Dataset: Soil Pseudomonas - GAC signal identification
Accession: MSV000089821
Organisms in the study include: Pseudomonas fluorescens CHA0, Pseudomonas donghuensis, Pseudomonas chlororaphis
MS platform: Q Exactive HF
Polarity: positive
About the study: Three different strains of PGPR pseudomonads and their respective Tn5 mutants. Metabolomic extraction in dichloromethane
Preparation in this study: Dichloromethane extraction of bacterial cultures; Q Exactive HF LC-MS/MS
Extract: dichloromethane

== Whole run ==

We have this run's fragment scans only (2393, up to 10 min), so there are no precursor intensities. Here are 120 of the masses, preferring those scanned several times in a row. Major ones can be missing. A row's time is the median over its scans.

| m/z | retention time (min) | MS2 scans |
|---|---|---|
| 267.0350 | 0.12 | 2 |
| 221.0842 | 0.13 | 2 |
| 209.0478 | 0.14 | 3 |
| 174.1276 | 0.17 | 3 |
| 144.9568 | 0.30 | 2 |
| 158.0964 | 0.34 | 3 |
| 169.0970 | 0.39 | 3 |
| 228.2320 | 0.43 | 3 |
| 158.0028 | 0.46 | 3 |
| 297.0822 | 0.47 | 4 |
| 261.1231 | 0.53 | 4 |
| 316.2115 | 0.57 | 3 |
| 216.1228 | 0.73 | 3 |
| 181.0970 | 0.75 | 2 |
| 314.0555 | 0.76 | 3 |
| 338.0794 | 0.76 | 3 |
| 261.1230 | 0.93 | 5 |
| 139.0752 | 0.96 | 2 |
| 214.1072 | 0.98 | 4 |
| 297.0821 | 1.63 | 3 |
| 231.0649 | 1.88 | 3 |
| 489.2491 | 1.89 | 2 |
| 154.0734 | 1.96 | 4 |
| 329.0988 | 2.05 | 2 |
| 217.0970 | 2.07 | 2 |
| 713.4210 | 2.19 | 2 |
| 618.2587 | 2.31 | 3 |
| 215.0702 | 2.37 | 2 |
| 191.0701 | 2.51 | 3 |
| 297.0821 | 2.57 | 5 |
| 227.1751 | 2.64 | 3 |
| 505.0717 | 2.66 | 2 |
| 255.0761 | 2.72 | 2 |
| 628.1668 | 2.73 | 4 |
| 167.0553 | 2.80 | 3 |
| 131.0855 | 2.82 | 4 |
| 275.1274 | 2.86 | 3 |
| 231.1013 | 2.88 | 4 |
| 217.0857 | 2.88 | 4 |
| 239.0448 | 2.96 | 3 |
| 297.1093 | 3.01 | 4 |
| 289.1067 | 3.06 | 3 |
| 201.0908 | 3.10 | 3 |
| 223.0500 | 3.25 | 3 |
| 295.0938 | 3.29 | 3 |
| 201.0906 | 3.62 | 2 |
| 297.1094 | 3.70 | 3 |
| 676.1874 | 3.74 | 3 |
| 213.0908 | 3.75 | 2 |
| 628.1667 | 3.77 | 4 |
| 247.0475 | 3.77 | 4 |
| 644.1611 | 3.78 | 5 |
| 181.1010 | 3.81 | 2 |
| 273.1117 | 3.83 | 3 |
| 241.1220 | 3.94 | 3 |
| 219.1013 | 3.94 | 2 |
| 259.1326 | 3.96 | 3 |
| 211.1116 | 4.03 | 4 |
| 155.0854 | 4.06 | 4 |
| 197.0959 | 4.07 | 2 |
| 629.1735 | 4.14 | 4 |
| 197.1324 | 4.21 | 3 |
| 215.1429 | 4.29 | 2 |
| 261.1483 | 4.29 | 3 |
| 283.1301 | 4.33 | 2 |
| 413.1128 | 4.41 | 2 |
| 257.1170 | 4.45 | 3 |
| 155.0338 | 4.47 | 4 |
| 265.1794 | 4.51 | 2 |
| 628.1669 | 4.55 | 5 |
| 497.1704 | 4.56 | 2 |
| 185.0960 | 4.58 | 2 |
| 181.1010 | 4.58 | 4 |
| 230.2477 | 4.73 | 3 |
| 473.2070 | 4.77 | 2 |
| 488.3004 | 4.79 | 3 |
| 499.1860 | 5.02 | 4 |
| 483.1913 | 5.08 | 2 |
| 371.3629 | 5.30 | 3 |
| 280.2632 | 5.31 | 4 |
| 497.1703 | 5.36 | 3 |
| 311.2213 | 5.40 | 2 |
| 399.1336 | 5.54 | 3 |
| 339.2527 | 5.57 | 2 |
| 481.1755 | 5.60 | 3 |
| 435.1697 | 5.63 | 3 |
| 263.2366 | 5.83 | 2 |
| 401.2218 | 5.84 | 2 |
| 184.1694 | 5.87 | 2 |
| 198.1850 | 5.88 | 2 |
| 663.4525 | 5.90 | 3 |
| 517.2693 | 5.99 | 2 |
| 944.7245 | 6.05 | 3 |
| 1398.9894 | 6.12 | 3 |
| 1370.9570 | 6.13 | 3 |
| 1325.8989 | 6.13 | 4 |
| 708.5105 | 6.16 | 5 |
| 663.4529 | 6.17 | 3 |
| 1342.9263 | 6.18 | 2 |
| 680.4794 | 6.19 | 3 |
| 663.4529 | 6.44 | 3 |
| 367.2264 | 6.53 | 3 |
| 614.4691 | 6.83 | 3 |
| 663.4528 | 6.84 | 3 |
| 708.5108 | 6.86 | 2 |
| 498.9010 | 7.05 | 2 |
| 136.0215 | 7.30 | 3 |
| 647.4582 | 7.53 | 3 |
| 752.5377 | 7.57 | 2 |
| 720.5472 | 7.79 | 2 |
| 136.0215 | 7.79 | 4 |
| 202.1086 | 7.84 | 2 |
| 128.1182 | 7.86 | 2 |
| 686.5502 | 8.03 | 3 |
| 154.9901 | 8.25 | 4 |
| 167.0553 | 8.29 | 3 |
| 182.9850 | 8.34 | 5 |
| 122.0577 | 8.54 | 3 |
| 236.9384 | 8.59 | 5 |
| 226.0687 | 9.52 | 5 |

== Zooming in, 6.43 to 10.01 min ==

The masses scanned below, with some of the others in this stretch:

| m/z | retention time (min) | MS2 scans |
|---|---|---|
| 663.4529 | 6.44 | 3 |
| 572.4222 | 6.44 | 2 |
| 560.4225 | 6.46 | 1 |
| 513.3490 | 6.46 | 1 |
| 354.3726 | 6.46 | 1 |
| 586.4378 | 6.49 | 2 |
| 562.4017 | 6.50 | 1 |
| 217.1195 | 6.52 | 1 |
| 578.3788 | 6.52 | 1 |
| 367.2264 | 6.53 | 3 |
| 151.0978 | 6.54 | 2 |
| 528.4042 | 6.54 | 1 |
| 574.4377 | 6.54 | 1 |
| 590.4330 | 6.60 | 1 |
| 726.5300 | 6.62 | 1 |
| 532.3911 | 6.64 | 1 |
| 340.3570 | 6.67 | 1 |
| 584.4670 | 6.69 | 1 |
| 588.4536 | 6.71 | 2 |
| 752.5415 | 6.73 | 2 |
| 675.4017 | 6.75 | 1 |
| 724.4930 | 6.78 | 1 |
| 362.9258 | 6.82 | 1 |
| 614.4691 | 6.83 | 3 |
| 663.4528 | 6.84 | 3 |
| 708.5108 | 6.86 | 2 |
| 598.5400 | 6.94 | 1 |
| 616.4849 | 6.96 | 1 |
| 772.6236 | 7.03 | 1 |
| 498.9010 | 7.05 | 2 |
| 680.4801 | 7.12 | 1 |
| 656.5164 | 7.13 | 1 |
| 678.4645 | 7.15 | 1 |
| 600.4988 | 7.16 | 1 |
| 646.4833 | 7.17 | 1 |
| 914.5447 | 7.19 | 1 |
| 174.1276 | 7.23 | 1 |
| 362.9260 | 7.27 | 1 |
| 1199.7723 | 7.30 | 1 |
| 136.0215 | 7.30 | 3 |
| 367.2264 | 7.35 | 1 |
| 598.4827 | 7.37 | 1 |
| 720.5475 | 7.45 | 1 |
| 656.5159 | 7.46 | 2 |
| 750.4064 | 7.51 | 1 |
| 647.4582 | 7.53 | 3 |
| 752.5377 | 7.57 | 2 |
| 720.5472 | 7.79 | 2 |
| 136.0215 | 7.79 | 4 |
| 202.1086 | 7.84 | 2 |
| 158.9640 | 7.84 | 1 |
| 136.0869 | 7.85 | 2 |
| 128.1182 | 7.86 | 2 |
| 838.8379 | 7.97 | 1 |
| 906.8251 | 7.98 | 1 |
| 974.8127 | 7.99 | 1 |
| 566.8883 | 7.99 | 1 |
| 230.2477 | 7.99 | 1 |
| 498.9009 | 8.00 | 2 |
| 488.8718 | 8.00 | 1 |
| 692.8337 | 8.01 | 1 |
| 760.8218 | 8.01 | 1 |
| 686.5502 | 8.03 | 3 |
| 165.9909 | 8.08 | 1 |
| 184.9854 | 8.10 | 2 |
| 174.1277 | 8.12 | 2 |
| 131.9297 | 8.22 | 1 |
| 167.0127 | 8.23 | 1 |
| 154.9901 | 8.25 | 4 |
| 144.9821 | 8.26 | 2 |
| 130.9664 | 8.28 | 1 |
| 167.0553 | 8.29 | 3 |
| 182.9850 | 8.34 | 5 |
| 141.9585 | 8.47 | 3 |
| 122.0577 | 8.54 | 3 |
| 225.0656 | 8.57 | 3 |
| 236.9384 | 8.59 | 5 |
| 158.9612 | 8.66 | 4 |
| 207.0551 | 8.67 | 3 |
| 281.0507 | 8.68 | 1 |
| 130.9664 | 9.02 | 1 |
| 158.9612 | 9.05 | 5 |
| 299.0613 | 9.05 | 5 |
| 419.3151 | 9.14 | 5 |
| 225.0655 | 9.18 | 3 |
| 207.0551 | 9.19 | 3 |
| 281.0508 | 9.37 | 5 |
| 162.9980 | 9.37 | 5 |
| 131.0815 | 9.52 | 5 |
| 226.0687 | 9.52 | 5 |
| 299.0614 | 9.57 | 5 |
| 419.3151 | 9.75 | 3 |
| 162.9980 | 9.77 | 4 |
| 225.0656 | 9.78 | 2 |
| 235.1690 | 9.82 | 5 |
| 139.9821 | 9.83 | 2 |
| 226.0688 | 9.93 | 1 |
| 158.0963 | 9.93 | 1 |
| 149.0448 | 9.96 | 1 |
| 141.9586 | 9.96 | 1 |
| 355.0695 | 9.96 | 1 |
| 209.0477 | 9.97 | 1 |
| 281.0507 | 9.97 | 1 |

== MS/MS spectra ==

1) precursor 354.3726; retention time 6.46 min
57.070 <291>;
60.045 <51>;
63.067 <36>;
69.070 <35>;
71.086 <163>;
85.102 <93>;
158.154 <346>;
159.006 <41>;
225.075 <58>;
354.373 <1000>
C23H48NO+; most likely C23H47NO as [M+H]+. No structure assigned. Estimated probability 0.85.
Peaks: 354.373 C23H48NO+ (precursor); 158.154 C9H20NO+ (C14H28 lost); 85.102 C6H13+; 71.086 C5H11+; 69.070 C5H9+; 60.045 C2H6NO+; 57.070 C4H9+

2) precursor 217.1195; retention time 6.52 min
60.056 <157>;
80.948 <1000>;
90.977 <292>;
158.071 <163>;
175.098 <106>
Tentative composition C10H13N6+. The call may need more than this one scan. Much of the strong signal is not assigned to this ion.

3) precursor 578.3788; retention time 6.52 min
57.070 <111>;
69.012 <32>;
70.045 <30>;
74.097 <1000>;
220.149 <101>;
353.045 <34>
Small ions: 74.097 C4H12N+, 57.070 C4H9+. No confident formula. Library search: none.

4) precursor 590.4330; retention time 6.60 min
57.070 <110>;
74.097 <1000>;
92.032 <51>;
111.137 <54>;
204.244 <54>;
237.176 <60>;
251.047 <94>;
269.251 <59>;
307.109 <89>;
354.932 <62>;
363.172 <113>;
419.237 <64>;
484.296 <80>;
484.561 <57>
Small ions: 74.097 C4H12N+, 57.070 C4H9+. No confident formula. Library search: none.

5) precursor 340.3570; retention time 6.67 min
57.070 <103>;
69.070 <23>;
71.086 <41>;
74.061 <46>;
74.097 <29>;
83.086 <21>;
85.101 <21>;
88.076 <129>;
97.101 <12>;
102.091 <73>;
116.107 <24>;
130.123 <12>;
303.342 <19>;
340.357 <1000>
[M+H]+ of C22H45NO; a weak lead is Docosanamide, CCCCCCCCCCCCCCCCCCCCCC(N)=O or something close to it. Estimated probability 0.64. Class: Fatty Acyls.
Peaks: 340.357 C22H46NO+ (precursor); 130.123 C7H16NO+; 116.107 C6H14NO+; 102.091 C5H12NO+; 97.101 C7H13+; 88.076 C4H10NO+; 85.101 C6H13+; 83.086 C6H11+; 74.097 C4H12N+; 74.061 C3H8NO+; 71.086 C5H11+; 69.070 C5H9+; 57.070 C4H9+

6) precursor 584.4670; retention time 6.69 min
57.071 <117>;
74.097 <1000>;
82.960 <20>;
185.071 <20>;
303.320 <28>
Formula candidates: C37H62NO4+, score 0.54. Assuming C37H62NO4+: peaks explained: 74.097 C4H12N+, 57.071 C4H9+. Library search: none.

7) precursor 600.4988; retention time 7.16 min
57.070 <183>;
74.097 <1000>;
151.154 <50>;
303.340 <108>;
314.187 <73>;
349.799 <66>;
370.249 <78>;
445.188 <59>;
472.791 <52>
Small ions: 74.097 C4H12N+. Formula candidates: C38H66NO4+, score 0.44. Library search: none.

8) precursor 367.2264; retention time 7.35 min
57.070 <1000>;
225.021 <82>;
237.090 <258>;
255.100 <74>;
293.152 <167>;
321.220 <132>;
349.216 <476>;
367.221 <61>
Tentative composition C24H31O3+. This ion alone may not settle the call. Estimated probability 0.79.
Peaks: 349.216 C24H29O2+ (H2O lost); 57.070 C4H9+

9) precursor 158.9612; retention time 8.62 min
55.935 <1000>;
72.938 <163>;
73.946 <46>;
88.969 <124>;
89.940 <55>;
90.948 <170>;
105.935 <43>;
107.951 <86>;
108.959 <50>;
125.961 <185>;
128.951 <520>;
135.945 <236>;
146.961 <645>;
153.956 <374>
Likely inorganic or metal-containing ion. Estimated probability 0.80.

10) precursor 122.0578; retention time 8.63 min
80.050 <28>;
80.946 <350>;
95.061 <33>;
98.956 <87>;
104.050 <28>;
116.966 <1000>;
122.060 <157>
Likely inorganic or metal-containing ion. Estimated probability 0.80.

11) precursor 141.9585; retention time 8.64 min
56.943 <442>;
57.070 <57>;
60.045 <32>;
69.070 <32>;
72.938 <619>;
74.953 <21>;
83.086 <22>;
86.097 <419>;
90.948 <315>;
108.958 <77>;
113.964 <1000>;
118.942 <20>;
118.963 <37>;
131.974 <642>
Likely inorganic or metal-containing ion. Estimated probability 0.80.

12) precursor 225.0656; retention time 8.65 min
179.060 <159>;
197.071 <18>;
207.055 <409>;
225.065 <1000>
[M+H]+ of C13H8N2O2, probably phenazine-1-carboxylic acid, O=C(O)c1cccc2nc3ccccc3nc12. Estimated probability 0.90. Class: Diazanaphthalenes.
Peaks: 225.065 C13H9N2O2+ (precursor); 207.055 C13H7N2O+ (H2O lost); 197.071 C12H9N2O+ (CO lost); 179.060 C12H7N2+ (CH2O2 lost)
Candidates for C13H8N2O2 [M+H]+, with the chance of each: phenazine-1-carboxylic acid, O=C(O)c1cccc2nc3ccccc3nc12 0.90; something else 0.10

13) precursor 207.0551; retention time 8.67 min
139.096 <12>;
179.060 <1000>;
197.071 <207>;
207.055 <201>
C13H7N2O+; most likely C13H6N2O as [M+H]+. No structure assigned. Estimated probability 0.75.
Peaks: 207.055 C13H7N2O+ (precursor); 179.060 C12H7N2+ (CO lost)
Candidates, with the chance of each: phenazine-1-carboxylic acid, O=C(O)c1cccc2nc3ccccc3nc12 as [M+H-H2O]+ 0.12; 3-(diisocyanomethylidene)-2-methylideneinden-1-one, [C-]#[N+]C([N+]#[C-])=C1C(=C)C(=O)c2ccccc21 as [M+H]+ 0.05; something else 0.83

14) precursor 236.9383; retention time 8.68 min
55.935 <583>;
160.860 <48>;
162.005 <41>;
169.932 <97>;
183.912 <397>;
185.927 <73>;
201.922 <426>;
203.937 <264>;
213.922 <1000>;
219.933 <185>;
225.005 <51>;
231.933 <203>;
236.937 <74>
Likely inorganic or metal-containing ion. Estimated probability 0.80.

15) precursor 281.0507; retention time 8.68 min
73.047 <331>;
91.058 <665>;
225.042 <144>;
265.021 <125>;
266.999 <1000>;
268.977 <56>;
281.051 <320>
Likely siloxane background ion. Estimated probability 0.95.

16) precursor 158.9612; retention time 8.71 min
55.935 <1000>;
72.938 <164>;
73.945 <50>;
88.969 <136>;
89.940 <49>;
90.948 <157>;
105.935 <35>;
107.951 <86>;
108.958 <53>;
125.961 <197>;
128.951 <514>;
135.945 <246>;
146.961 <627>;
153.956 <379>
Likely inorganic or metal-containing ion. Estimated probability 0.80.

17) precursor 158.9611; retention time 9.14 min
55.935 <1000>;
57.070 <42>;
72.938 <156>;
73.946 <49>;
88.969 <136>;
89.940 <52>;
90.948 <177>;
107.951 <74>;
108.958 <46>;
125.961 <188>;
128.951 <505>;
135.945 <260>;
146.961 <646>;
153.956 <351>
Likely inorganic or metal-containing ion. Estimated probability 0.80.

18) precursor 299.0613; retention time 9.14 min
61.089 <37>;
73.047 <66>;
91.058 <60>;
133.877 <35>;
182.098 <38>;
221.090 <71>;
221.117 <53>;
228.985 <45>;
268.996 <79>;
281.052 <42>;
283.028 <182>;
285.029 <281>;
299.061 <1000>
Likely metal adduct ion. Estimated probability 0.52.

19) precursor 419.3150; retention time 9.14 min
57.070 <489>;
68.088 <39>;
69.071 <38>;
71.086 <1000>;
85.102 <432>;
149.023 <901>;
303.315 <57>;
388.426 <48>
C26H43O4+; most likely C26H42O4 as [M+H]+. No structure assigned. Estimated probability 0.98. Class: Benzene and substituted derivatives.
Peaks: 149.023 C8H5O3+; 85.102 C6H13+; 71.086 C5H11+; 57.070 C4H9+

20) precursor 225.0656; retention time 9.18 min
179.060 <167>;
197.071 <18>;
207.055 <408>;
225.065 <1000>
[M+H]+ of C13H8N2O2, probably phenazine-1-carboxylic acid, O=C(O)c1cccc2nc3ccccc3nc12. Estimated probability 0.90. Class: Diazanaphthalenes.
Peaks: 225.065 C13H9N2O2+ (precursor); 207.055 C13H7N2O+ (H2O lost); 197.071 C12H9N2O+ (CO lost); 179.060 C12H7N2+ (CH2O2 lost)
Candidates for C13H8N2O2 [M+H]+, with the chance of each: phenazine-1-carboxylic acid, O=C(O)c1cccc2nc3ccccc3nc12 0.90; something else 0.10

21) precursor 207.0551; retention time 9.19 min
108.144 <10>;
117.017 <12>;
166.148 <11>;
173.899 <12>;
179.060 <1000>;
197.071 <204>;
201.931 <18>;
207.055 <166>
C13H7N2O+; most likely C13H6N2O as [M+H]+. No structure assigned. Estimated probability 0.75.
Peaks: 207.055 C13H7N2O+ (precursor); 179.060 C12H7N2+ (CO lost)
Candidates, with the chance of each: phenazine-1-carboxylic acid, O=C(O)c1cccc2nc3ccccc3nc12 as [M+H-H2O]+ 0.12; 3-(diisocyanomethylidene)-2-methylideneinden-1-one, [C-]#[N+]C([N+]#[C-])=C1C(=C)C(=O)c2ccccc21 as [M+H]+ 0.05; something else 0.83

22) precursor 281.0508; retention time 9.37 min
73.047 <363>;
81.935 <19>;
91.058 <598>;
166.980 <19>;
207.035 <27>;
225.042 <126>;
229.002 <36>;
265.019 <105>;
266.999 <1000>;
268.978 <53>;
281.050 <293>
Likely siloxane background ion. Estimated probability 0.95.

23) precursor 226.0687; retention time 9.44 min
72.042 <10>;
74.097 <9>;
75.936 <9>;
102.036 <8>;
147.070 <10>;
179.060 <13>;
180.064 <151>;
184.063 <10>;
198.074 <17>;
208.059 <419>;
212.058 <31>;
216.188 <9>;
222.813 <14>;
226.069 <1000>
Losses from the precursor: H2O to 208.059, CH2O2 to 180.064. Formula candidates: C8H13NNaO5+, score 0.30. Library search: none.

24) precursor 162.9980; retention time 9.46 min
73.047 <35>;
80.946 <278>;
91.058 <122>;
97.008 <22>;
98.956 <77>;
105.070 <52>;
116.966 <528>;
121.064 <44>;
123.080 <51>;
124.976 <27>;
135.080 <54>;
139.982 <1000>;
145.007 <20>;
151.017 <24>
Likely inorganic or metal-containing ion. Estimated probability 0.80.

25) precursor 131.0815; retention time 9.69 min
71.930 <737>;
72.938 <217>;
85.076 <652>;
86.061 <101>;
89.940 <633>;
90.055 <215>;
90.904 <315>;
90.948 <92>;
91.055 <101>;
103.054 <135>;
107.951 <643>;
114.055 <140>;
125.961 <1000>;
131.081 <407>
C5H11N2O2+; most likely C5H10N2O2 as [M+H]+. No structure assigned. Much of the strong signal is not assigned to this ion.

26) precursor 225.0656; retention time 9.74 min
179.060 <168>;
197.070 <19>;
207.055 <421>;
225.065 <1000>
[M+H]+ of C13H8N2O2, probably phenazine-1-carboxylic acid, O=C(O)c1cccc2nc3ccccc3nc12. Estimated probability 0.90. Class: Diazanaphthalenes.
Peaks: 225.065 C13H9N2O2+ (precursor); 207.055 C13H7N2O+ (H2O lost); 197.070 C12H9N2O+ (CO lost); 179.060 C12H7N2+ (CH2O2 lost)
Candidates for C13H8N2O2 [M+H]+, with the chance of each: phenazine-1-carboxylic acid, O=C(O)c1cccc2nc3ccccc3nc12 0.90; something else 0.10

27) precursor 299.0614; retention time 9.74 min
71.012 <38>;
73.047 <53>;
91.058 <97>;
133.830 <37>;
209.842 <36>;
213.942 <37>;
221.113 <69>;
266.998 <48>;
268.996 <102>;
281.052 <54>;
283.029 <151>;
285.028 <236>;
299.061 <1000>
Likely metal adduct ion. Estimated probability 0.52.

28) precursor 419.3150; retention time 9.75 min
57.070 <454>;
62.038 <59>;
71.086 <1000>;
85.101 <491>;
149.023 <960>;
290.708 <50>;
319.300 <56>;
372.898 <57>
C26H43O4+; most likely C26H42O4 as [M+H]+. No structure assigned. Estimated probability 0.98. Class: Benzene and substituted derivatives.
Peaks: 319.300 C22H39O+ (C4H4O3 lost); 149.023 C8H5O3+; 85.101 C6H13+; 71.086 C5H11+; 57.070 C4H9+

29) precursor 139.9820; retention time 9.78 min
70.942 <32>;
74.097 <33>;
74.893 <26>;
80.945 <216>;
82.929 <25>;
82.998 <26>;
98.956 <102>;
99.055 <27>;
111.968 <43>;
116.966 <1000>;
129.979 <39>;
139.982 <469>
Likely inorganic or metal-containing ion. Estimated probability 0.80.

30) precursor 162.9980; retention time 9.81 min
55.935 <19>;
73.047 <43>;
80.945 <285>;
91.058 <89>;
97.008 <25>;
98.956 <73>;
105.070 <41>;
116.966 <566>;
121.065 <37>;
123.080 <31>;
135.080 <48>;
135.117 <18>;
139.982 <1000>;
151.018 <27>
Likely inorganic or metal-containing ion. Estimated probability 0.80.

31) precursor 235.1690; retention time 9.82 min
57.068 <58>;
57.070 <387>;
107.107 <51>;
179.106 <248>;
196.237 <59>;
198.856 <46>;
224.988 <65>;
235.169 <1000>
C15H23O2+; most likely C15H22O2 as [M+H]+. No structure assigned. Estimated probability 0.78.
Peaks: 235.169 C15H23O2+ (precursor); 179.106 C11H15O2+ (C4H8 lost); 57.070 C4H9+ (C11H14O2 lost)
Candidates for C15H22O2 [M+H]+, with the chance of each: 3,5-Ditert-butyl-4-hydroxybenzaldehyde, CC(C)(C)c1cc(C=O)cc(C(C)(C)C)c1O 0.18; something else 0.82

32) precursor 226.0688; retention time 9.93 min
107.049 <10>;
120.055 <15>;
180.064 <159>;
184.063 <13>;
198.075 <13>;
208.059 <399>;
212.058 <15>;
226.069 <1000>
Losses from the precursor: H2O to 208.059, CH2O2 to 180.064. No confident formula. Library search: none.

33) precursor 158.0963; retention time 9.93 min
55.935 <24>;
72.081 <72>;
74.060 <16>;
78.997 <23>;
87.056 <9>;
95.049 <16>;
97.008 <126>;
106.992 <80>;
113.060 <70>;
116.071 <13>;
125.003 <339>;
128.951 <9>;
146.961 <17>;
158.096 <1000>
No confident formula. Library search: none.

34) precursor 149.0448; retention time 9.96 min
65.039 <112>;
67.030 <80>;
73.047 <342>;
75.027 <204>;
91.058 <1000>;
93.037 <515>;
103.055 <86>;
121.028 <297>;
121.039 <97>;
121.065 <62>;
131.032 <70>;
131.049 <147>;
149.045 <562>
Small ions: 67.030 C3H3N2+. No confident formula. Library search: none.

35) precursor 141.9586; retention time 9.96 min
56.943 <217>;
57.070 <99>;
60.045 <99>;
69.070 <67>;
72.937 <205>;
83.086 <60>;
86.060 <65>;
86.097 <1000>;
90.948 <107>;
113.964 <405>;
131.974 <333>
Likely inorganic or metal-containing ion. Estimated probability 0.80.

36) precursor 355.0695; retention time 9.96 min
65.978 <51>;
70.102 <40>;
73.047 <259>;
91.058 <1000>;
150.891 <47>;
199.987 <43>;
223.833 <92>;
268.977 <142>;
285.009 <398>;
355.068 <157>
Likely siloxane background ion. Estimated probability 0.95.

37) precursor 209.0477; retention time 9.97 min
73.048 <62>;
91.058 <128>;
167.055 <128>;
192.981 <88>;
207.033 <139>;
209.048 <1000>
Likely siloxane background ion. Estimated probability 0.95.

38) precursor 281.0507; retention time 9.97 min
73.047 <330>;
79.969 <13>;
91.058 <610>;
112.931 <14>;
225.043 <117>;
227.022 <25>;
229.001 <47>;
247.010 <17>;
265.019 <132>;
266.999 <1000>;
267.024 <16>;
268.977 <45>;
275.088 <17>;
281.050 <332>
Likely siloxane background ion. Estimated probability 0.95.

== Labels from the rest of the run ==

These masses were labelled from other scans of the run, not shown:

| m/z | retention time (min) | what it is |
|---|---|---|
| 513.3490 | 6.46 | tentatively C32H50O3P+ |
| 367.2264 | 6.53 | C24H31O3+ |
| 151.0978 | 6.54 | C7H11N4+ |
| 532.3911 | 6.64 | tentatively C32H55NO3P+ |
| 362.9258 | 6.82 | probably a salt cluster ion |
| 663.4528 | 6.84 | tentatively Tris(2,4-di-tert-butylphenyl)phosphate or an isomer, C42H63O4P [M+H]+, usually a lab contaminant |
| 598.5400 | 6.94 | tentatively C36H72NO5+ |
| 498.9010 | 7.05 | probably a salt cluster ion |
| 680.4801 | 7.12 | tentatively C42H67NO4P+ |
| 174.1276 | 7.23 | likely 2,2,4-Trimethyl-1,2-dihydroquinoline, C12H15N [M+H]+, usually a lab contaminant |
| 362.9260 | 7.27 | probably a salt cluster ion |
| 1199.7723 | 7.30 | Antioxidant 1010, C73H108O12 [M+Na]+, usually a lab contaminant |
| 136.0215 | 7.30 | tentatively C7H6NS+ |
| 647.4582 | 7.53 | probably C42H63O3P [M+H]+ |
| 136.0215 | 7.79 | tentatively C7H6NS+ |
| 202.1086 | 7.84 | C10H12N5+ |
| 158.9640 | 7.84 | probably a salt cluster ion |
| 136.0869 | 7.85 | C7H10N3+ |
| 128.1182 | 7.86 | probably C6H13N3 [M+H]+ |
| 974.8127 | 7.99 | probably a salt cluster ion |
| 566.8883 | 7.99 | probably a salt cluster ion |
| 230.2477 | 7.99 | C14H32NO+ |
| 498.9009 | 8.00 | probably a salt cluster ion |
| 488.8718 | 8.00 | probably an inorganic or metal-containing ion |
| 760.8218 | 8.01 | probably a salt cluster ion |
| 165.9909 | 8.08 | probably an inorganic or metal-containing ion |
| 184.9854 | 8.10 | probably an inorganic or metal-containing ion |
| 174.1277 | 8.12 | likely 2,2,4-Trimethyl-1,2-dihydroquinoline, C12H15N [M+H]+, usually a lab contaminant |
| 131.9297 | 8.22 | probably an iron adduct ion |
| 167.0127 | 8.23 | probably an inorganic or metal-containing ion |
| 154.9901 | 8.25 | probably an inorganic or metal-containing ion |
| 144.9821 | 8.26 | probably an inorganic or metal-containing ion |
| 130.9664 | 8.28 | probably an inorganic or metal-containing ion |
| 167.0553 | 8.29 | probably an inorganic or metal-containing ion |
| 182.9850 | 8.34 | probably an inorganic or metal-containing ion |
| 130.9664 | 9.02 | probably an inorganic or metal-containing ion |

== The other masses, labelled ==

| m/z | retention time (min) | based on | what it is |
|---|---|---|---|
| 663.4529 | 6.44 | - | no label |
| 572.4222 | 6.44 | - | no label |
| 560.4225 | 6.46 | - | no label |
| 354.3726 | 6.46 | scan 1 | probably C23H47NO [M+H]+ |
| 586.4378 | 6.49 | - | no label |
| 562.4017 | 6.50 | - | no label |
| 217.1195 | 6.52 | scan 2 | tentatively C10H13N6+ (the spectrum may be mixed) |
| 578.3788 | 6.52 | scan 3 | no label |
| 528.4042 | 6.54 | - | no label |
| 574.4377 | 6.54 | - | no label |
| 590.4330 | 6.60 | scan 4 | no label |
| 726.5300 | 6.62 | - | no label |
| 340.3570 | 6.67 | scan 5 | tentatively Docosanamide or an isomer, C22H45NO [M+H]+, usually a lab contaminant |
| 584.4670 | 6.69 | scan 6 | no label |
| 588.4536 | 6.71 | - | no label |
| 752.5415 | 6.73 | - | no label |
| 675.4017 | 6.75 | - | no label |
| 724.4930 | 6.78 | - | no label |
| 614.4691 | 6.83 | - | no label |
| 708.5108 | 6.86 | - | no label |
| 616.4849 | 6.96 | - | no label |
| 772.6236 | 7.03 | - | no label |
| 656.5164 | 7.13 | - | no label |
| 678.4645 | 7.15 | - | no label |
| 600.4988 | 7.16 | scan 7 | no label |
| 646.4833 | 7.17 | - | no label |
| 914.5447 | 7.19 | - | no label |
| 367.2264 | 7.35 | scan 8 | tentatively C24H31O3+ |
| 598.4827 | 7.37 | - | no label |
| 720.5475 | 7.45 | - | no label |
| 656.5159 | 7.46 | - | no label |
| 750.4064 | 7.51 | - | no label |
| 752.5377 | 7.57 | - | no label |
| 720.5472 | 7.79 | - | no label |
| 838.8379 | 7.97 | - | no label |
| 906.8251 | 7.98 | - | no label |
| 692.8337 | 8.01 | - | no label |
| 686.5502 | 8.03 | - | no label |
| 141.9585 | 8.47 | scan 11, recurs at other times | probably an inorganic or metal-containing ion (perhaps background, or a peak's tail) |
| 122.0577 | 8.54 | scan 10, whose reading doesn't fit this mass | no label |
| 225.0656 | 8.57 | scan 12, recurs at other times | likely phenazine-1-carboxylic acid, C13H8N2O2 [M+H]+ (perhaps background, or a peak's tail) |
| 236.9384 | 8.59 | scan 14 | probably an inorganic or metal-containing ion |
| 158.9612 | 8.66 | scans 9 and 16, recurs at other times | probably an inorganic or metal-containing ion (perhaps background, or a peak's tail) |
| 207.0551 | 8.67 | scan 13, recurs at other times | probably C13H6N2O [M+H]+ (perhaps background, or a peak's tail) |
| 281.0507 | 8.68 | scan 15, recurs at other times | probably a siloxane background ion (perhaps background, or a peak's tail) |
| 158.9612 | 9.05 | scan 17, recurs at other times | probably an inorganic or metal-containing ion (perhaps background, or a peak's tail) |
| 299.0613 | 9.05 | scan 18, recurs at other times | probably a metal adduct ion (perhaps background, or a peak's tail) |
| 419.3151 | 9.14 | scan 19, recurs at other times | probably C26H42O4 [M+H]+ (perhaps background, or a peak's tail) |
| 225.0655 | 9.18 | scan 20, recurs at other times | likely phenazine-1-carboxylic acid, C13H8N2O2 [M+H]+ (perhaps background, or a peak's tail) |
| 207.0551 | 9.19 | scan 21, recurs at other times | probably C13H6N2O [M+H]+ (perhaps background, or a peak's tail) |
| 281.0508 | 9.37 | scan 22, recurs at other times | probably a siloxane background ion (perhaps background, or a peak's tail) |
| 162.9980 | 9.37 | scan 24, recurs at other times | probably an inorganic or metal-containing ion (perhaps background, or a peak's tail) |
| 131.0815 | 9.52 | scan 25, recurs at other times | probably C5H10N2O2 [M+H]+ (the spectrum may be mixed) (perhaps background, or a peak's tail) |
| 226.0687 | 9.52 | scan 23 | no label |
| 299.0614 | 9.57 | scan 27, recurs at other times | probably a metal adduct ion (perhaps background, or a peak's tail) |
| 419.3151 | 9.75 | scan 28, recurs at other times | probably C26H42O4 [M+H]+ (perhaps background, or a peak's tail) |
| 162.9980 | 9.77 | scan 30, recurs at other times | probably an inorganic or metal-containing ion (perhaps background, or a peak's tail) |
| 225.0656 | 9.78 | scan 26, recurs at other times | likely phenazine-1-carboxylic acid, C13H8N2O2 [M+H]+ (perhaps background, or a peak's tail) |
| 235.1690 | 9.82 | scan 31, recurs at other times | probably C15H22O2 [M+H]+ (perhaps background, or a peak's tail) |
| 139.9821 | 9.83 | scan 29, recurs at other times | probably an inorganic or metal-containing ion (perhaps background, or a peak's tail) |
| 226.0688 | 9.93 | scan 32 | no label |
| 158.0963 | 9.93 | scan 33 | no label |
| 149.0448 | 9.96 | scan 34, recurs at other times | no label (perhaps background, or a peak's tail) |
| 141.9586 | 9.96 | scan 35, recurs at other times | probably an inorganic or metal-containing ion (perhaps background, or a peak's tail) |
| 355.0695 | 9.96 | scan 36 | probably a siloxane background ion |
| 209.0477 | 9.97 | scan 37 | probably a siloxane background ion |
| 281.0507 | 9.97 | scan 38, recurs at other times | probably a siloxane background ion (perhaps background, or a peak's tail) |